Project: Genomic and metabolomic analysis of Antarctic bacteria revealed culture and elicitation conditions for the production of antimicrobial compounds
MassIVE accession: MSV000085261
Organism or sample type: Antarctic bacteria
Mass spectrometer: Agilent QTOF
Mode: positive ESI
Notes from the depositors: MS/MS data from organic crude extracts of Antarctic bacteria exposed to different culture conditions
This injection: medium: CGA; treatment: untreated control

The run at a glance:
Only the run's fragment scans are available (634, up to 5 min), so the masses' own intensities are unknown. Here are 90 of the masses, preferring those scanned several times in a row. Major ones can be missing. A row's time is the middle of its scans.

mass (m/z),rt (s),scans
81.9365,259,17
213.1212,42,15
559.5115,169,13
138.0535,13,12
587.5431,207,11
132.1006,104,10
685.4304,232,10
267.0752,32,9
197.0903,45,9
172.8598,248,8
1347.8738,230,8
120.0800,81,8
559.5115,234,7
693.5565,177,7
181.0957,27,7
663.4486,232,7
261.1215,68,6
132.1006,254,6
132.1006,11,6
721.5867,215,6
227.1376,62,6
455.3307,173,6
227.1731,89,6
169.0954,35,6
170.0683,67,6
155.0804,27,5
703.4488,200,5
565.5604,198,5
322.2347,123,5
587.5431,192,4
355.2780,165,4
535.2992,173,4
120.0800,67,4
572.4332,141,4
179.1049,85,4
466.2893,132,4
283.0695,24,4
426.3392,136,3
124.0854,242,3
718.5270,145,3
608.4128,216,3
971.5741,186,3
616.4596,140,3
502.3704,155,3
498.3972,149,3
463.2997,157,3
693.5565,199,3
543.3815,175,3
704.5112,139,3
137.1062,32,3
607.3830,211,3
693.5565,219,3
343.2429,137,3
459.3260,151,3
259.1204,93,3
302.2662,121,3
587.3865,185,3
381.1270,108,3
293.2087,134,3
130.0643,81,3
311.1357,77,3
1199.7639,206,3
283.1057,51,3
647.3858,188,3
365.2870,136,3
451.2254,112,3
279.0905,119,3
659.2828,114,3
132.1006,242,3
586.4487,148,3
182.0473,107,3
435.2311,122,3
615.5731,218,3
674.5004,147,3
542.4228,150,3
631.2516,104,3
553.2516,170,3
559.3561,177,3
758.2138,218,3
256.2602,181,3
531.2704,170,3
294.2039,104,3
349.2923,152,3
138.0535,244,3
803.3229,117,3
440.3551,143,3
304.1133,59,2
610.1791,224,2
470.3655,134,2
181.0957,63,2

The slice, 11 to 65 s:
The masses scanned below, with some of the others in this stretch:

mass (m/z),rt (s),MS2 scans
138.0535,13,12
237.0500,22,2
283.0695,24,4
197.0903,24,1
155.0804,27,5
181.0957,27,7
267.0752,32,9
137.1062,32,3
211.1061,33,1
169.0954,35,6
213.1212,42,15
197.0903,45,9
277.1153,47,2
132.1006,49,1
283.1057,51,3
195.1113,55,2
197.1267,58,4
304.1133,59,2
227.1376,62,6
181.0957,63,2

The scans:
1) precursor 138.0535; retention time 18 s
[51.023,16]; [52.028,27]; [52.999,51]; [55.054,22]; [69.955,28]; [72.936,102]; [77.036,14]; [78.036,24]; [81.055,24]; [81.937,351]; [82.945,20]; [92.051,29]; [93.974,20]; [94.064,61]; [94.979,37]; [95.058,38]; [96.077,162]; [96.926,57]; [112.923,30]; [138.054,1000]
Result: Ion formula probably C7H8NO2+.

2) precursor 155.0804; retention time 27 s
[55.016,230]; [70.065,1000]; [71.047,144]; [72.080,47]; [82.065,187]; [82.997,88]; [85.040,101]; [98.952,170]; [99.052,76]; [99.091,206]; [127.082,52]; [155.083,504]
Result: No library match. Candidate ion formulas, none certain: C7H11N2O2+, score 0.82. If right, neutral C7H10N2O2, [M+H]+. If C7H11N2O2+: peaks explained: 99.091 C5H11N2+, 85.040 C3H5N2O+, 82.065 C5H8N+, 72.080 C4H10N+, 71.047 C4H7O+, 70.065 C4H8N+, 55.016 C3H3O+.

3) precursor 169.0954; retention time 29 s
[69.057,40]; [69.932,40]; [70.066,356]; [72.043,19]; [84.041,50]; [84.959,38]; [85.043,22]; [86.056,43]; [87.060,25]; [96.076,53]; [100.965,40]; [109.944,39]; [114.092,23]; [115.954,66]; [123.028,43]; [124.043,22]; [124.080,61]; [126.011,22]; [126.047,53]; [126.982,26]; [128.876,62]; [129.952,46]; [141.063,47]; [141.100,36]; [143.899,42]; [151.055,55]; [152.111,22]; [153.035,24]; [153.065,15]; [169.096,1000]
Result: Ion formula C8H13N2O2+; adduct and structure open. A better scan would help confirm this.

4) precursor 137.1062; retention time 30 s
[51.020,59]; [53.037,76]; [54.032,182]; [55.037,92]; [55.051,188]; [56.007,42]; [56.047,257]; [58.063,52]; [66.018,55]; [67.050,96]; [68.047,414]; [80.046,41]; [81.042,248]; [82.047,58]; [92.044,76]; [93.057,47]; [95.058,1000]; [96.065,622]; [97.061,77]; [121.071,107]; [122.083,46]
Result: Ion formula C8H13N2+; adduct and structure open. A better scan would help confirm this. Much of the strong signal is not assigned to this ion.

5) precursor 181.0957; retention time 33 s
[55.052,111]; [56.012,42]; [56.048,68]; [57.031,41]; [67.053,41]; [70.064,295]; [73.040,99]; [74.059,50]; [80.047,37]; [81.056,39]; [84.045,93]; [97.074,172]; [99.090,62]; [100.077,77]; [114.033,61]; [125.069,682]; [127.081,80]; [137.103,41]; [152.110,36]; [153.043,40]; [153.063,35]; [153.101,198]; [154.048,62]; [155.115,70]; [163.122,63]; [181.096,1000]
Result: Ion formula probably C9H13N2O2+.
Annotated peaks: 56.012 C2H2NO+; 56.048 C3H6N+; 67.053 C5H7+; 70.064 C4H8N+; 73.040 C2H5N2O+; 74.059 C3H8NO+; 84.045 C4H6NO+ loss of C5H7NO; 97.074 C5H9N2+ loss of C4H4O2; 99.090 C5H11N2+ loss of C4H2O2; 100.077 C5H10NO+ loss of C4H3NO; 125.069 C6H9N2O+ loss of C3H4O; 153.101 C8H13N2O+ loss of CO; 181.096 C9H13N2O2+ precursor

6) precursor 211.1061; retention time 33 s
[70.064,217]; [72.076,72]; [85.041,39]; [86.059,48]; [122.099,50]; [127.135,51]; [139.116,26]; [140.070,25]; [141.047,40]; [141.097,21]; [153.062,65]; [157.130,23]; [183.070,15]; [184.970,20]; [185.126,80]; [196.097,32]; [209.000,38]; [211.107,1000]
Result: Ion formula probably C10H15N2O3+. A better scan would help confirm this.

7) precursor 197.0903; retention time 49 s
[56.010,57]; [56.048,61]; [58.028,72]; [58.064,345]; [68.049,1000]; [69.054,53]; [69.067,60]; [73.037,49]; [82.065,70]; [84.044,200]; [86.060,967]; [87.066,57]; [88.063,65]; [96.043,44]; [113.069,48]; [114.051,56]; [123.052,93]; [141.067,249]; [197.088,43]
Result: Ion C9H13N2O3+, likely [M+H]+ of C9H12N2O3; structure open.
Candidates for C9H12N2O3 [M+H]+, with the chance of each: C=CCN1C(=O)N2CCCC2(O)C1=O, p=4%; C=CCN1C(=O)C2CC(O)CN2C1=O (in silico), p=3%; C=CC1NC(=O)C2CC(O)CN2C1=O (in silico), p=3%; O=C1C2CC(O)CN2C(=O)N1C1CC1 (in silico), p=3%; not listed, p=87%
Annotated peaks: 58.028 C2H4NO+; 58.064 C3H8N+; 68.049 C4H6N+; 82.065 C5H8N+; 84.044 C4H6NO+; 86.060 C4H8NO+; 96.043 C5H6NO+; 141.067 C6H9N2O2+ loss of C3H4O

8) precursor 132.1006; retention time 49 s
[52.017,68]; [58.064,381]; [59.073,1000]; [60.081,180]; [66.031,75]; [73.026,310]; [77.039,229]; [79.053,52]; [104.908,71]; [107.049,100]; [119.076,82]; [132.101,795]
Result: Ion formula C6H14NO2+; adduct and structure open. A better scan would help confirm this.
Candidates, with the chance of each: (2-hydroxy-3-oxopropyl)-trimethylazanium, C[N+](C)(C)CC(O)C=O as [M]+, p=17%; Beta-alanine betaine, C[N+](C)(C)CCC(=O)[O-] as [M+H]+, p=13%; not listed, p=70%
Annotated peaks: 52.017 C3H2N+; 58.064 C3H8N+ loss of C3H6O2; 60.081 C3H10N+ loss of C3H4O2; 79.053 C6H7+ loss of 2 H2O + NH3; 132.101 C6H14NO2+ precursor

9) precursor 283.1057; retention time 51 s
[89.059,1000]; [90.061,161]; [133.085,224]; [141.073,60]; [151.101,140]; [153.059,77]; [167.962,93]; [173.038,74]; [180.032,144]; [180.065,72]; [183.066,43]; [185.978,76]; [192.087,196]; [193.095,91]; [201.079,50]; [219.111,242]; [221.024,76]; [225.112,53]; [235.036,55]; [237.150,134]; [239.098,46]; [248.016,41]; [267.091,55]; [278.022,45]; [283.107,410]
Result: Ion formula probably C16H15N2O3+. A better scan would help confirm this.
Candidates for C16H14N2O3 [M+H]+, with the chance of each: (1-methyl-5-nitro-3-phenylindol-2-yl)methanol, Cn1c(CO)c(-c2ccccc2)c2cc([N+](=O)[O-])ccc21, p=26%; not listed, p=74%
Annotated peaks: 180.065 C9H10NO3+; 283.107 C16H15N2O3+ precursor

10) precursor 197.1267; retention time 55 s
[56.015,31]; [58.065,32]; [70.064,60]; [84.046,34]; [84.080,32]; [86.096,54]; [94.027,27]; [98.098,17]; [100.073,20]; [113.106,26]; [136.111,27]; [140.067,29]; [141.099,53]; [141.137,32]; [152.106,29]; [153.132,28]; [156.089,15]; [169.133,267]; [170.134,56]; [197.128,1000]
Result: Ion formula probably C10H17N2O2+.
Annotated peaks: 56.015 C2H2NO+; 58.065 C3H8N+; 70.064 C4H8N+; 84.080 C5H10N+; 86.096 C5H12N+; 94.027 C5H4NO+; 113.106 C6H13N2+ loss of C4H4O2; 136.111 C9H14N+ loss of CH3NO2; 141.137 C8H17N2+ loss of C2O2; 152.106 C9H14NO+ loss of CH3NO; 169.133 C9H17N2O+ loss of CO; 197.128 C10H17N2O2+ precursor

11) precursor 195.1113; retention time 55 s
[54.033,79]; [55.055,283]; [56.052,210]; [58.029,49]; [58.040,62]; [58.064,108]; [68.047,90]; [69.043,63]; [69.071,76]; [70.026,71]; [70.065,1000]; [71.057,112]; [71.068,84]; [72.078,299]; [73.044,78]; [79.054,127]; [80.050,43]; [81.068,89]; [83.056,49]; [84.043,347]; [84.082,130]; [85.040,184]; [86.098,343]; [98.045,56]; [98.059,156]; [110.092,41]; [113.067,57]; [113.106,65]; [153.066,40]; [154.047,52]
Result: Ion C10H15N2O2+, likely [M+H]+ of C10H14N2O2; structure open. A better scan would help confirm this.
Candidates for C10H14N2O2 [M+H]+, with the chance of each: O=C1C2CCCN2C(=O)C2CCCN12, p=22%; not listed, p=78%
Annotated peaks: 54.033 C3H4N+; 55.055 C4H7+; 58.029 C2H4NO+; 58.064 C3H8N+; 69.043 C3H5N2+; 69.071 C5H9+; 70.065 C4H8N+; 79.054 C6H7+; 80.050 C5H6N+; 81.068 C6H9+; 84.043 C4H6NO+; 85.040 C3H5N2O+; 86.098 C5H12N+; 98.059 C5H8NO+ loss of C5H7NO; 113.106 C6H13N2+ loss of C4H2O2; 153.066 C7H9N2O2+ loss of C3H6

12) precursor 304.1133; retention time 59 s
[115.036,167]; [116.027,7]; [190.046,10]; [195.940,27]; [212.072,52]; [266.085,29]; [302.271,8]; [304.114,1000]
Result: Ion formula probably C14H19NNaO5+. A better scan would help confirm this.
Annotated peaks: 115.036 C3H8NaO3+; 190.046 C8H9NNaO3+; 212.072 C13H10NO2+; 304.114 C14H19NNaO5+ precursor

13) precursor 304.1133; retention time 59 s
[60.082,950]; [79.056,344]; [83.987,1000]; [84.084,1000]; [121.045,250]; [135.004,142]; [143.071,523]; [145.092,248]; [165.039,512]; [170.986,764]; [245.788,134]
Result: Ion formula probably C14H19NNaO5+. A better scan would help confirm this. Much of the strong signal is not assigned to this ion.

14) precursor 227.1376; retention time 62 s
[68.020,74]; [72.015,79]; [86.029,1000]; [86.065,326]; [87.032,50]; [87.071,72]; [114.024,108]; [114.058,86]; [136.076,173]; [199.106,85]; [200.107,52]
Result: Ion formula probably C11H19N2O3+. A better scan would help confirm this. Much of the strong signal is not assigned to this ion.

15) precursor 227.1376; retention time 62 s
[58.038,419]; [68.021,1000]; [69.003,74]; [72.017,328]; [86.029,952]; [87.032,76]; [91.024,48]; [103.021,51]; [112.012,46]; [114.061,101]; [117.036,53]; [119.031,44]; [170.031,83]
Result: Ion formula probably C11H19N2O3+. A better scan would help confirm this. Much of the strong signal is not assigned to this ion.

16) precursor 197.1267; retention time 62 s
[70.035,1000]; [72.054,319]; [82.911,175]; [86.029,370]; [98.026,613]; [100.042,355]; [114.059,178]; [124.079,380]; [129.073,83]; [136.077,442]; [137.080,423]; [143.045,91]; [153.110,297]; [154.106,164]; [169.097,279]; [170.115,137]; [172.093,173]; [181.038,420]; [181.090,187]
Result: Ion formula C10H17N2O2+; adduct and structure open. A better scan would help confirm this.

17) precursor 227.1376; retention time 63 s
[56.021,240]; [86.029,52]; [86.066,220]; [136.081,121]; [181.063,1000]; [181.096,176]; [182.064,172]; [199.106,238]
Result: Ion formula probably C11H19N2O3+. A better scan would help confirm this.

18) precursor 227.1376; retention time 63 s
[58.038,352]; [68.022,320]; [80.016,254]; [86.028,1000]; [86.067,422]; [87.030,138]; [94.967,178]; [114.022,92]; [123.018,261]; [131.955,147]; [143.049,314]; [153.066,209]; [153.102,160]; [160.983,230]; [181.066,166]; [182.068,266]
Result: Ion formula probably C11H19N2O3+. A better scan would help confirm this. Much of the strong signal is not assigned to this ion.

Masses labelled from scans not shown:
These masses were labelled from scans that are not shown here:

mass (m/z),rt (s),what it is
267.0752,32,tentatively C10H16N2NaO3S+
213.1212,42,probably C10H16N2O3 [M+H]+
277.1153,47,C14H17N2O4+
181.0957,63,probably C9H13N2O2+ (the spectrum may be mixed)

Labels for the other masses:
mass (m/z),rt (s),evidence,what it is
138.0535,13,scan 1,tentatively C7H8NO2+
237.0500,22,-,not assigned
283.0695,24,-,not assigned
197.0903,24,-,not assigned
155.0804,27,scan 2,not assigned
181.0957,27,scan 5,tentatively C9H13N2O2+
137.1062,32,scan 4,probably C8H13N2+ (the spectrum may be mixed)
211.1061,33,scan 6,tentatively C10H15N2O3+
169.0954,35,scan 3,probably C8H13N2O2+
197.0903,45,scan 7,probably C9H12N2O3 [M+H]+
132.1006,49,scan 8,probably C6H14NO2+
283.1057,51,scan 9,tentatively C16H15N2O3+
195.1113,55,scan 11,probably C10H14N2O2 [M+H]+
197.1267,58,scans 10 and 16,tentatively C10H17N2O2+
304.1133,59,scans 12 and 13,tentatively C14H19NNaO5+
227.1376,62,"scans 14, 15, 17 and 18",tentatively C11H19N2O3+ (the spectrum may be mixed)